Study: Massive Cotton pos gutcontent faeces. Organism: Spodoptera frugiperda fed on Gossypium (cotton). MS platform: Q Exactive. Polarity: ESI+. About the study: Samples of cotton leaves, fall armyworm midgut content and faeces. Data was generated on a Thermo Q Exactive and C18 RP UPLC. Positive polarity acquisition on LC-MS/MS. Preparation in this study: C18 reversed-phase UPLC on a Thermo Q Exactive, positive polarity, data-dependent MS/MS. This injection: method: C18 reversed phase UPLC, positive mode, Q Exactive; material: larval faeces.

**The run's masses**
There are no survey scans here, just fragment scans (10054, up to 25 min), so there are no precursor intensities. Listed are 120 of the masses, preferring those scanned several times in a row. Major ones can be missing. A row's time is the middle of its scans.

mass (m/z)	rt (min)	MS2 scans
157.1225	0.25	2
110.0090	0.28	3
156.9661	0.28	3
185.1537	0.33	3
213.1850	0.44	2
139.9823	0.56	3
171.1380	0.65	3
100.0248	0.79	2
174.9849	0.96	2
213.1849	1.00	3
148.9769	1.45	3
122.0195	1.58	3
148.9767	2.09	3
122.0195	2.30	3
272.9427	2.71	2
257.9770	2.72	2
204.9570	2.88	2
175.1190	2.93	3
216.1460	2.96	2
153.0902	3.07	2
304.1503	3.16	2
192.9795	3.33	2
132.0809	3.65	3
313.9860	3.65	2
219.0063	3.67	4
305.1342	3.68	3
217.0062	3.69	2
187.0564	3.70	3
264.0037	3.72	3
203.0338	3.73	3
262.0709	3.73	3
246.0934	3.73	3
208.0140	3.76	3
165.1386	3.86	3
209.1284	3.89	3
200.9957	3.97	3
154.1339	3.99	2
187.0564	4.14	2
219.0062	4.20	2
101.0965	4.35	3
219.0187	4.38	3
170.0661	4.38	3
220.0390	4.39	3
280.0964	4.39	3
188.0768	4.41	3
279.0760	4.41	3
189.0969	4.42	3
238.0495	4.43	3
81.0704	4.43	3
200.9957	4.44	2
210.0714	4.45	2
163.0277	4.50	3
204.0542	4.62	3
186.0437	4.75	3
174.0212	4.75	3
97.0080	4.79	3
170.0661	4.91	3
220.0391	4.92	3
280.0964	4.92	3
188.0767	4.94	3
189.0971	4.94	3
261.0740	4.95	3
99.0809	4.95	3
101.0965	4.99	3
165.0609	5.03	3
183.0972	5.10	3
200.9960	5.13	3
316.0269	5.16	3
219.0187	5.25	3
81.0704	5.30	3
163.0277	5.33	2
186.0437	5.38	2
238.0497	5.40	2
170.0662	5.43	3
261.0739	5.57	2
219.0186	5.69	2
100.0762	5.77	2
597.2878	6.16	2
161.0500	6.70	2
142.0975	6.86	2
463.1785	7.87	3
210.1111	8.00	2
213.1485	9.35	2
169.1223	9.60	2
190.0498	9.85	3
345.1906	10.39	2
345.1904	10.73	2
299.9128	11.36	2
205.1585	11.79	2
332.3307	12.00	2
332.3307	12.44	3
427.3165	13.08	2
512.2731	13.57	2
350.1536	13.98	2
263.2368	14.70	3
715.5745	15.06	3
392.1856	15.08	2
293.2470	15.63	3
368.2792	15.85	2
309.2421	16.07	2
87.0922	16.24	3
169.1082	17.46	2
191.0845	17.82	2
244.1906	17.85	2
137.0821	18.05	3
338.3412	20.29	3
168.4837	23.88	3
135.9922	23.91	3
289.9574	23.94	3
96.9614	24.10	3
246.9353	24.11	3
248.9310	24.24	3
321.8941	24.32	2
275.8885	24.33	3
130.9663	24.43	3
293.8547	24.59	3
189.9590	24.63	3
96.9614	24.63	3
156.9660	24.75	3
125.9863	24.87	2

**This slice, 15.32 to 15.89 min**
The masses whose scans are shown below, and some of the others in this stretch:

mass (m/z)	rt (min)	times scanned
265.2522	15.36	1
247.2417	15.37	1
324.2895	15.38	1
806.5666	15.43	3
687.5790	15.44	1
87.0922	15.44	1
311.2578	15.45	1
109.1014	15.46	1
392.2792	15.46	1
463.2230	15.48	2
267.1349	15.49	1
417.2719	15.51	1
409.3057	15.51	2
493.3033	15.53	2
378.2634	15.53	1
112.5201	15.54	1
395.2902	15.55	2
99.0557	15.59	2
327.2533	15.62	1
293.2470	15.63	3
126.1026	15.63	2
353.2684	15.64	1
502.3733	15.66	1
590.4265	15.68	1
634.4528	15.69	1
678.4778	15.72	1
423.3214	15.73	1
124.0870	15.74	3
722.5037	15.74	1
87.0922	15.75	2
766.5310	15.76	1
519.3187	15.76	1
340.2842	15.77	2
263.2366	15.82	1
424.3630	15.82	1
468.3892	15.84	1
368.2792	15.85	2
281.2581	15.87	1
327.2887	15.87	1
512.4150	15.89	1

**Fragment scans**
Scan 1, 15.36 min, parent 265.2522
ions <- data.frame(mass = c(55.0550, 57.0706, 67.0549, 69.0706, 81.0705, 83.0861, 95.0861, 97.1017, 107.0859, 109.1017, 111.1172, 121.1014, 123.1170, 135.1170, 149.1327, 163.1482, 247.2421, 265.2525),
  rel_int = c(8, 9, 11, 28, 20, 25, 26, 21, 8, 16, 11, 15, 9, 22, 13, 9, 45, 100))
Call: The ion is C18H33O+. Likely class: Fatty Acyls.
Peak formulas, by exact mass: 55.0550 C4H7+ | 57.0706 C4H9+ | 67.0549 C5H7+ | 69.0706 C5H9+ | 81.0705 C6H9+ | 83.0861 C6H11+ | 95.0861 C7H11+ | 97.1017 C7H13+ | 107.0859 C8H11+ | 109.1017 C8H13+ | 111.1172 C8H15+ | 121.1014 C9H13+ | 123.1170 C9H15+ | 135.1170 C10H15+ | 149.1327 C11H17+ | 163.1482 C12H19+ | 247.2421 C18H31+ | 265.2525 C18H33O+ (precursor)

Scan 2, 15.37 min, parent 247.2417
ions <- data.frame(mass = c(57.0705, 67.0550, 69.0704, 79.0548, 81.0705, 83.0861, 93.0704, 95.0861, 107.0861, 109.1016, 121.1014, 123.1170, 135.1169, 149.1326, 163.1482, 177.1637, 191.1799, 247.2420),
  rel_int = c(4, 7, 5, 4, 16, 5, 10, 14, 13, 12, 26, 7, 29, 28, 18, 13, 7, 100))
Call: The ion is C18H31+.
Peak formulas, by exact mass: 57.0705 C4H9+ | 67.0550 C5H7+ | 69.0704 C5H9+ | 79.0548 C6H7+ | 81.0705 C6H9+ | 83.0861 C6H11+ | 93.0704 C7H9+ | 95.0861 C7H11+ | 107.0861 C8H11+ | 109.1016 C8H13+ | 121.1014 C9H13+ | 123.1170 C9H15+ | 135.1169 C10H15+ | 149.1326 C11H17+ | 163.1482 C12H19+ | 177.1637 C13H21+ | 191.1799 C14H23+ | 247.2420 C18H31+ (precursor)

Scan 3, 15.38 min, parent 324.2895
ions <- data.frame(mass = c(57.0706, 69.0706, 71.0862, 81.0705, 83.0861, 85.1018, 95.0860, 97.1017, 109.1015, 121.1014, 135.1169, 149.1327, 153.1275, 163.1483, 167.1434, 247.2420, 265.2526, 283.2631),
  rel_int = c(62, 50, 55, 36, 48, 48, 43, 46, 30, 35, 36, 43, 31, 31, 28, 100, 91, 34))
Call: The ion is C20H38NO2+.
Peak formulas, by exact mass: 57.0706 C4H9+ | 69.0706 C5H9+ | 71.0862 C5H11+ | 81.0705 C6H9+ | 83.0861 C6H11+ | 85.1018 C6H13+ | 95.0860 C7H11+ | 97.1017 C7H13+ | 109.1015 C8H13+ | 121.1014 C9H13+ | 135.1169 C10H15+ | 149.1327 C11H17+ | 153.1275 C10H17O+ | 163.1483 C12H19+ | 167.1434 C11H19O+ | 247.2420 C18H31+ | 265.2526 C18H33O+ | 283.2631 C18H35O2+

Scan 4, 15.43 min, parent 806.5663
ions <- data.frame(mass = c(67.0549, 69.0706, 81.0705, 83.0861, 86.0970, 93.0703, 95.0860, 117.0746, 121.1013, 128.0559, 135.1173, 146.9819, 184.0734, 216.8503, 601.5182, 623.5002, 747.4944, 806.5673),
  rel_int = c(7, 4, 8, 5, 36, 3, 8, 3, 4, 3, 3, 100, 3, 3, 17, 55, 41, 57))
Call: C44H82NNaO8P+; most likely C44H82NO8P as [M+Na]+. No structure assigned.
Peak formulas, by exact mass: 67.0549 C5H7+ | 81.0705 C6H9+ | 83.0861 C6H11+ | 86.0970 C5H12N+ | 95.0860 C7H11+ | 146.9819 C2H5NaO4P+ | 601.5182 C37H70NaO4+ | 747.4944 C41H73NaO8P+ | 806.5673 C44H82NNaO8P+ (precursor)

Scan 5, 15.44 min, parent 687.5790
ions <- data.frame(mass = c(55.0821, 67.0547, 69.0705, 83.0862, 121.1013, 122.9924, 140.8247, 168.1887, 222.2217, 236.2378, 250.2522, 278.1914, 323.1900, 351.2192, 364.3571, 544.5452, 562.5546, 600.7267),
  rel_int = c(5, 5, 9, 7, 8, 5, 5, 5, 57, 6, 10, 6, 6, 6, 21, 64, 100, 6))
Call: Ion formula probably C39H80N2O5P+.
Structure candidates for C39H79N2O5P [M+H]+, most likely first: CCCCCCCCCCC=CC(O)C(COP(=O)(O)CCN)NC(=O)CCCCCCCCCCCCCCCCCCCCC (in silico) (9%) | CCCCCCCCCCCCC=CC(O)C(COP(=O)(O)CCN)NC(=O)CCCCCCCCCCCCCCCCCCC (in silico) (5%) | not listed (86%)
Peak formulas, by exact mass: 67.0547 C5H7+ | 69.0705 C5H9+ | 83.0862 C6H11+ | 121.1013 C9H13+ | 222.2217 C15H28N+ | 236.2378 C16H30N+ | 278.1914 C20H24N+ | 544.5452 C37H70NO+

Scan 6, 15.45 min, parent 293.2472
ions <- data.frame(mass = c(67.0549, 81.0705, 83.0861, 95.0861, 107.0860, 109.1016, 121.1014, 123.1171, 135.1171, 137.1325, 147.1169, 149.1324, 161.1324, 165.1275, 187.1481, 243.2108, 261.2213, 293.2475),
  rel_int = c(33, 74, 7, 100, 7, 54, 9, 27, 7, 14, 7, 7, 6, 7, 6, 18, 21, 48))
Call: The ion is C19H33O2+. Likely class: Fatty Acyls.
Peak formulas, by exact mass: 67.0549 C5H7+ | 81.0705 C6H9+ | 83.0861 C6H11+ | 95.0861 C7H11+ | 107.0860 C8H11+ | 109.1016 C8H13+ | 121.1014 C9H13+ | 123.1171 C9H15+ | 135.1171 C10H15+ | 137.1325 C10H17+ | 147.1169 C11H15+ | 149.1324 C11H17+ | 161.1324 C12H17+ | 165.1275 C11H17O+ | 243.2108 C18H27+ | 261.2213 C18H29O+ | 293.2475 C19H33O2+ (precursor)

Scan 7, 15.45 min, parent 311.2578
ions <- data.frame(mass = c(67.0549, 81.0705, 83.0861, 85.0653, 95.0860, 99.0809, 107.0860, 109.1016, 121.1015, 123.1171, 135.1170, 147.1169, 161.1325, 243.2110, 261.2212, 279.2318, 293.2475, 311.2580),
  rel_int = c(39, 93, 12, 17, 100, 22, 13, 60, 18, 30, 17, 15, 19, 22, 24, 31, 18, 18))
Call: The ion is C19H35O3+. Likely class: Fatty Acyls.
Peak formulas, by exact mass: 67.0549 C5H7+ | 81.0705 C6H9+ | 83.0861 C6H11+ | 85.0653 C5H9O+ | 95.0860 C7H11+ | 99.0809 C6H11O+ | 107.0860 C8H11+ | 109.1016 C8H13+ | 121.1015 C9H13+ | 123.1171 C9H15+ | 135.1170 C10H15+ | 147.1169 C11H15+ | 161.1325 C12H17+ | 243.2110 C18H27+ | 261.2212 C18H29O+ | 279.2318 C18H31O2+ | 293.2475 C19H33O2+ | 311.2580 C19H35O3+ (precursor)

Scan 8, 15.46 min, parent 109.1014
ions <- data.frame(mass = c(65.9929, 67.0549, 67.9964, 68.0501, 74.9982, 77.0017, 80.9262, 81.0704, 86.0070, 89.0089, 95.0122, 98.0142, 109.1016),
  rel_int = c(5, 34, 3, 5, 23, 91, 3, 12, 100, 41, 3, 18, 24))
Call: The ion is C8H13+. May be an in-source fragment. Much of the strong signal is not assigned to this ion.

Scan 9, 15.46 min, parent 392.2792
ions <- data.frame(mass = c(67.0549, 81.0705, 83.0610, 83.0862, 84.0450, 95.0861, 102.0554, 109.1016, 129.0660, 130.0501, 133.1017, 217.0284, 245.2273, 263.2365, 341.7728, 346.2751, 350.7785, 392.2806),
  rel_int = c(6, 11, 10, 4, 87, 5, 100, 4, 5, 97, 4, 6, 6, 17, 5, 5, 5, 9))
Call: The ion is C23H38NO4+. Likely class: Carboxylic acids and derivatives.
Peak formulas, by exact mass: 67.0549 C5H7+ | 81.0705 C6H9+ | 83.0862 C6H11+ | 84.0450 C4H6NO+ | 95.0861 C7H11+ | 102.0554 C4H8NO2+ | 130.0501 C5H8NO3+ | 133.1017 C10H13+ | 245.2273 C18H29+ | 346.2751 C22H36NO2+ | 392.2806 C23H38NO4+ (precursor)

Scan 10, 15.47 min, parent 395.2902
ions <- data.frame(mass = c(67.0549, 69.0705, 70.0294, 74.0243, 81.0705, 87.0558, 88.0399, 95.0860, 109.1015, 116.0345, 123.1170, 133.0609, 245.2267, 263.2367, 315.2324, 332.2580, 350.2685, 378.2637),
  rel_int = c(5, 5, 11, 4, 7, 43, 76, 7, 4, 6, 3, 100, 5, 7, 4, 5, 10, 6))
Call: Tentatively the lipid FA 18:2 amide of asparagine (C22H38N2O4, [M+H]+).
Peak formulas, by exact mass: 67.0549 C5H7+ | 69.0705 C5H9+ | 70.0294 C3H4NO+ | 81.0705 C6H9+ | 87.0558 C3H7N2O+ | 88.0399 C3H6NO2+ | 95.0860 C7H11+ | 116.0345 C4H6NO3+ | 133.0609 C4H9N2O3+ | 245.2267 C18H29+ | 378.2637 C22H36NO4+

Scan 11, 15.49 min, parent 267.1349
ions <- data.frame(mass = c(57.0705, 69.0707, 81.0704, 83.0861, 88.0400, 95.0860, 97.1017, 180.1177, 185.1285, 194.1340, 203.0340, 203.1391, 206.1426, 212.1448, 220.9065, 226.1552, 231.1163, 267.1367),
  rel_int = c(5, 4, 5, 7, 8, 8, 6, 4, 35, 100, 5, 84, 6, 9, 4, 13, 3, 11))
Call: Low-mass fragments fit 97.1017 C7H13+, 95.0860 C7H11+, 88.0400 C3H6NO2+, 83.0861 C6H11+, 81.0704 C6H9+, 57.0705 C4H9+.

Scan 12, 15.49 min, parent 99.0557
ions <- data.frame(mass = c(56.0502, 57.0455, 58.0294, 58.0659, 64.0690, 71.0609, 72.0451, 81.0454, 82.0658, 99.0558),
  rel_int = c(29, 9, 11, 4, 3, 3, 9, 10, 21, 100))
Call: The ion is C4H7N2O+.
Peak formulas, by exact mass: 56.0502 C3H6N+ | 57.0455 C2H5N2+ | 58.0294 C2H4NO+ | 71.0609 C3H7N2+ | 72.0451 C3H6NO+ | 81.0454 C4H5N2+ | 99.0558 C4H7N2O+ (precursor)

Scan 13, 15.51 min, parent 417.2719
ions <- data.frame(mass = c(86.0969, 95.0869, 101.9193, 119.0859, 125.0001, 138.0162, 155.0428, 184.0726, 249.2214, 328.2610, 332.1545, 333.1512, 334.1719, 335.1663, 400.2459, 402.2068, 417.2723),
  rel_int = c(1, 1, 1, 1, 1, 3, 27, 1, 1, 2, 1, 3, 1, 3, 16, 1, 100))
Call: Appears at about the same time as scan 10, and the two masses fit one molecule, C22H38N2O4, as [M+H]+ there and [M+Na]+ here. Probably FA 18:2 amide of asparagine, C22H38N2O4, as [M+Na]+.
Peak formulas, by exact mass: 138.0162 C4H5NNaO3+ | 155.0428 C4H8N2NaO3+ | 328.2610 C20H35NNaO+ | 400.2459 C22H35NNaO4+ | 417.2723 C22H38N2NaO4+ (precursor)

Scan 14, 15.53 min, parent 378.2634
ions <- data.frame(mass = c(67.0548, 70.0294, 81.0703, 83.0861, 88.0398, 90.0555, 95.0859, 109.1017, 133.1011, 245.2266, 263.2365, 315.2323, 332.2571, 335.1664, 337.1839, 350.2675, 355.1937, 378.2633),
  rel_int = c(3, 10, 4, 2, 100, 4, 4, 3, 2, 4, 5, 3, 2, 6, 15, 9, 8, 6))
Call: Elutes with scan 10, and together they fit one molecule, C22H38N2O4, as [M+H]+ there and [M+H-NH3]+ here. So this ion is probably C22H36NO4+.
Peak formulas, by exact mass: 70.0294 C3H4NO+ | 88.0398 C3H6NO2+ | 90.0555 C3H8NO2+ | 245.2266 C18H29+ | 378.2633 C22H36NO4+ (precursor)

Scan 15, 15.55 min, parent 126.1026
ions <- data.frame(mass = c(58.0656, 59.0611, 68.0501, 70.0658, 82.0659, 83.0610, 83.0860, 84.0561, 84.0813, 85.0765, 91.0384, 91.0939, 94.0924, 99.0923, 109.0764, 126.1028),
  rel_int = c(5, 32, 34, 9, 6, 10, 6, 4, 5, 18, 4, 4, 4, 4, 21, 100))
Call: The ion is C6H12N3+.
Peak formulas, by exact mass: 58.0656 C3H8N+ | 59.0611 C2H7N2+ | 68.0501 C4H6N+ | 70.0658 C4H8N+ | 82.0659 C5H8N+ | 83.0610 C4H7N2+ | 84.0561 C3H6N3+ | 84.0813 C5H10N+ | 85.0765 C4H9N2+ | 99.0923 C5H11N2+ | 109.0764 C6H9N2+ | 126.1028 C6H12N3+ (precursor)

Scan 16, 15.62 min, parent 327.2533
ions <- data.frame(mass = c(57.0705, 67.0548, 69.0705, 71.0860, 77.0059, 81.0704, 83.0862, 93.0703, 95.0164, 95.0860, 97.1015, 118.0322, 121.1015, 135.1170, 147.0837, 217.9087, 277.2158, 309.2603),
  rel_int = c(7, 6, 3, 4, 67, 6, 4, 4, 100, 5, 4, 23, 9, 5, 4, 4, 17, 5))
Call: Ion formula probably C19H35O4+. This spectrum alone may not be enough to confirm it. Much of the strong signal is not assigned to this ion.

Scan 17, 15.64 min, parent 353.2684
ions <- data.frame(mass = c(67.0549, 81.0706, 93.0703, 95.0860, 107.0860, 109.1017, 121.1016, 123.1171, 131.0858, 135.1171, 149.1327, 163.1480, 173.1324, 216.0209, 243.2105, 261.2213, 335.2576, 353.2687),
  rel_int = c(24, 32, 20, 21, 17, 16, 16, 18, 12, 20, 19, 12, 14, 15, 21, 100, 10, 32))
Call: Lipid MG 18:3 (C21H36O4, [M+H]+); chains and positions are not fixed.
Peak formulas, by exact mass: 67.0549 C5H7+ | 81.0706 C6H9+ | 93.0703 C7H9+ | 95.0860 C7H11+ | 107.0860 C8H11+ | 109.1017 C8H13+ | 121.1016 C9H13+ | 123.1171 C9H15+ | 131.0858 C10H11+ | 135.1171 C10H15+ | 149.1327 C11H17+ | 163.1480 C12H19+ | 173.1324 C13H17+ | 243.2105 C18H27+ | 261.2213 C18H29O+ | 353.2687 C21H37O4+ (precursor)

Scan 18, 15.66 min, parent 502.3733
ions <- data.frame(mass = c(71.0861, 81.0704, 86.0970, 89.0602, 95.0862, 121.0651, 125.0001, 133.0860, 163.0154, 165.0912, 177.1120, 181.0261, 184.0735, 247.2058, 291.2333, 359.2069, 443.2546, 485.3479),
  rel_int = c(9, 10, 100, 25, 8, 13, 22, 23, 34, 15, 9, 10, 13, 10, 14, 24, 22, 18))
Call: The ion is C27H52NO7+.
Peak formulas, by exact mass: 71.0861 C5H11+ | 81.0704 C6H9+ | 95.0862 C7H11+ | 121.0651 C8H9O+ | 165.0912 C10H13O2+ | 247.2058 C17H27O+ | 359.2069 C18H31O7+ | 485.3479 C27H49O7+

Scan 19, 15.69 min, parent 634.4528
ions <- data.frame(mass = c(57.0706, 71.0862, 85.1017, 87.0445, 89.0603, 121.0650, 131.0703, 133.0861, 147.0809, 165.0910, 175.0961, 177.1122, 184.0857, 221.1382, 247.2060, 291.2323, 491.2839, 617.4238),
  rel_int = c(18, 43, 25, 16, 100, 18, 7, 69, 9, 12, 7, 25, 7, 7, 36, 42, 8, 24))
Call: Putatively Nonoxynol-9 (C33H60O10, [M+NH4]+): CCCCCCCCCc1ccc(OCCOCCOCCOCCOCCOCCOCCOCCOCCO)cc1. Compound class: Benzenoids / Phenol ethers.
Peak formulas, by exact mass: 57.0706 C4H9+ (piece *CCCC) | 71.0862 C5H11+ (piece *CCCCC) | 85.1017 C6H13+ (piece *CCCCCC) | 87.0445 C4H7O2+ | 89.0603 C4H9O2+ (piece *CCOCCO) | 121.0650 C8H9O+ | 131.0703 C6H11O3+ | 133.0861 C6H13O3+ (piece *CCOCCOCCO) | 147.0809 C10H11O+ | 165.0910 C10H13O2+ | 175.0961 C8H15O4+ | 177.1122 C8H17O4+ (piece *CCOCCOCCOCCO) | 221.1382 C10H21O5+ (piece *CCOCCOCCOCCOCCO) | 247.2060 C17H27O+ (piece *CCOc1ccc(CCCCCCCCC)cc1) | 291.2323 C19H31O2+ (piece *CCOCCOc1ccc(CCCCCCCCC)cc1)

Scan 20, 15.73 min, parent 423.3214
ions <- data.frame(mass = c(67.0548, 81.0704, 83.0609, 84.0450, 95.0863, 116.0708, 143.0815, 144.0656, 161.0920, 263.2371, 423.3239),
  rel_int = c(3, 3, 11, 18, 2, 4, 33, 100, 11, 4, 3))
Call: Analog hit: FA 18:2 amide of glutamine | [M+H]+ | delta +14.0157 | +CH2. 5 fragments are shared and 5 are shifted. Likely C24H42N2O4, observed as [M+H]+. Most simply one more CH2 (methylated form or homolog), position undetermined. Treat the relationship as a lead only.
Peak formulas, by exact mass: 81.0704 C6H9+ | 83.0609 C4H7N2+ | 84.0450 C4H6NO+ | 95.0863 C7H11+ | 116.0708 C5H10NO2+ | 143.0815 C6H11N2O2+ | 144.0656 C6H10NO3+ | 161.0920 C6H13N2O3+ | 263.2371 C18H31O+ | 423.3239 C24H43N2O4+ (precursor)

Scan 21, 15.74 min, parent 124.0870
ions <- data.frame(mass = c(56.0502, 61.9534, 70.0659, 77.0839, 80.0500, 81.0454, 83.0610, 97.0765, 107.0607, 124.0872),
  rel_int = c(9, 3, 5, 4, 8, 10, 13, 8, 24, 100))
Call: The ion is C6H10N3+.
Peak formulas, by exact mass: 56.0502 C3H6N+ | 70.0659 C4H8N+ | 80.0500 C5H6N+ | 81.0454 C4H5N2+ | 83.0610 C4H7N2+ | 97.0765 C5H9N2+ | 107.0607 C6H7N2+ | 124.0872 C6H10N3+ (precursor)

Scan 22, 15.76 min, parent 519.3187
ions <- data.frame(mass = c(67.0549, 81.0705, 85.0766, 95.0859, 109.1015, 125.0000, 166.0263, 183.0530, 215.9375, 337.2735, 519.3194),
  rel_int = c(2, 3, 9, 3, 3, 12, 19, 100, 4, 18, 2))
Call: Low-mass fragments fit 85.0766 C4H9N2+. Formula candidates: C30H44N2NaO4+ 0.14.

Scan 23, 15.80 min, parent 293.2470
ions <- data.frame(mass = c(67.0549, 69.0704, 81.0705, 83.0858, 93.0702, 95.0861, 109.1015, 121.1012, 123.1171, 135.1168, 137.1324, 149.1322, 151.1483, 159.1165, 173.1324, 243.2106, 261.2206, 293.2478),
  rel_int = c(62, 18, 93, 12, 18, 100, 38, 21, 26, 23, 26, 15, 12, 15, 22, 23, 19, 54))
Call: Tentatively the lipid FA 18:3 methyl ester (C19H32O2, [M+H]+).
Peak formulas, by exact mass: 67.0549 C5H7+ | 69.0704 C5H9+ | 81.0705 C6H9+ | 83.0858 C6H11+ | 93.0702 C7H9+ | 95.0861 C7H11+ | 109.1015 C8H13+ | 121.1012 C9H13+ | 123.1171 C9H15+ | 135.1168 C10H15+ | 137.1324 C10H17+ | 149.1322 C11H17+ | 151.1483 C11H19+ | 159.1165 C12H15+ | 243.2106 C18H27+ | 293.2478 C19H33O2+ (precursor)

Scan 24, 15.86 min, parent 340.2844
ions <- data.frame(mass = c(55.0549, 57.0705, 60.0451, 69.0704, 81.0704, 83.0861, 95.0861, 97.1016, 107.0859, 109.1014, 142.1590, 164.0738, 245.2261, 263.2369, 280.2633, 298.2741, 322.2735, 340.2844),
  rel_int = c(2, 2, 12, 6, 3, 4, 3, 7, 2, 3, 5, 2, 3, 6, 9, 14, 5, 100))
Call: C20H38NO3+; most likely C20H37NO3 as [M+H]+. No structure assigned. Likely class: Fatty Acyls.
Peak formulas, by exact mass: 55.0549 C4H7+ | 57.0705 C4H9+ | 60.0451 C2H6NO+ | 69.0704 C5H9+ | 81.0704 C6H9+ | 83.0861 C6H11+ | 95.0861 C7H11+ | 97.1016 C7H13+ | 107.0859 C8H11+ | 109.1014 C8H13+ | 142.1590 C9H20N+ | 245.2261 C18H29+ | 263.2369 C18H31O+ | 298.2741 C18H36NO2+ | 340.2844 C20H38NO3+ (precursor)

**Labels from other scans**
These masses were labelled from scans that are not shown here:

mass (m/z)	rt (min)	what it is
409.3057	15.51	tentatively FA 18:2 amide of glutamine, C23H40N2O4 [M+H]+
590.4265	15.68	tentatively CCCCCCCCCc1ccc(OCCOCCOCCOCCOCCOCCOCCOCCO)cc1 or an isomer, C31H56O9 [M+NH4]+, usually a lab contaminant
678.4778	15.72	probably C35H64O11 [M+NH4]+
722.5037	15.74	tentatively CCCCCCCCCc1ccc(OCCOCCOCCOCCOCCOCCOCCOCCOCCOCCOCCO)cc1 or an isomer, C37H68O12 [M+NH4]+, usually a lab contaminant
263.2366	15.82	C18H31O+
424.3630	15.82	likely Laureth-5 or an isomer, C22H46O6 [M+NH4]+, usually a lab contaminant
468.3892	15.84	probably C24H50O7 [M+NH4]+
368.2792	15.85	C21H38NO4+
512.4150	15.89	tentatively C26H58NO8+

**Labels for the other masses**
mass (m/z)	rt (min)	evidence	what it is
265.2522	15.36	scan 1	C18H33O+
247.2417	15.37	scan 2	C18H31+
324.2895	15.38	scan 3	C20H38NO2+
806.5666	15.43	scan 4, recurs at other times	probably C44H82NO8P [M+Na]+ (perhaps background, or a peak's tail)
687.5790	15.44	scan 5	tentatively C39H80N2O5P+
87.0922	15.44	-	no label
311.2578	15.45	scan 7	C19H35O3+
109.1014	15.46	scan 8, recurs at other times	probably C8H13+ (the spectrum may be mixed) (perhaps background, or a peak's tail)
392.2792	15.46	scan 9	C23H38NO4+
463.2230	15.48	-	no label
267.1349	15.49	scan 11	no label
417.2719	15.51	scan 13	likely FA 18:2 amide of asparagine, C22H38N2O4 [M+Na]+
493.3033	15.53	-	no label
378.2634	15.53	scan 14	C22H36NO4+
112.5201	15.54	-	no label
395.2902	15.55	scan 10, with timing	probably [M+H]+ of the molecule that gives 417.2719 (likely FA 18:2 amide of asparagine)
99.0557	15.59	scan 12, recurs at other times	C4H7N2O+ (perhaps background, or a peak's tail)
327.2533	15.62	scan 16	tentatively C19H35O4+ (the spectrum may be mixed)
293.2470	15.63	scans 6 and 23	tentatively FA 18:3 methyl ester, C19H32O2 [M+H]+
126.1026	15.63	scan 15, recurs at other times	C6H12N3+ (perhaps background, or a peak's tail)
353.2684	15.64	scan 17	MG 18:3, C21H36O4 [M+H]+
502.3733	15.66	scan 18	C27H52NO7+
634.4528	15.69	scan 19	putatively Nonoxynol-9, C33H60O10 [M+NH4]+, usually a lab contaminant
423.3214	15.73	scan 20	probably C24H42N2O4 [M+H]+
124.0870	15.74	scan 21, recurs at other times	C6H10N3+ (perhaps background, or a peak's tail)
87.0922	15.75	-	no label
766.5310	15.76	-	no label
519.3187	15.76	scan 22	no label
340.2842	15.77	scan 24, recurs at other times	probably C20H37NO3 [M+H]+ (perhaps background, or a peak's tail)
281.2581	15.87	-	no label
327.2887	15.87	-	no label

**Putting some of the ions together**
- At 15.51 min, 2 masses probably come from one molecule, likely FA 18:2 amide of asparagine (C22H38N2O4): 417.2719 [M+Na]+ and 395.2902 [M+H]+.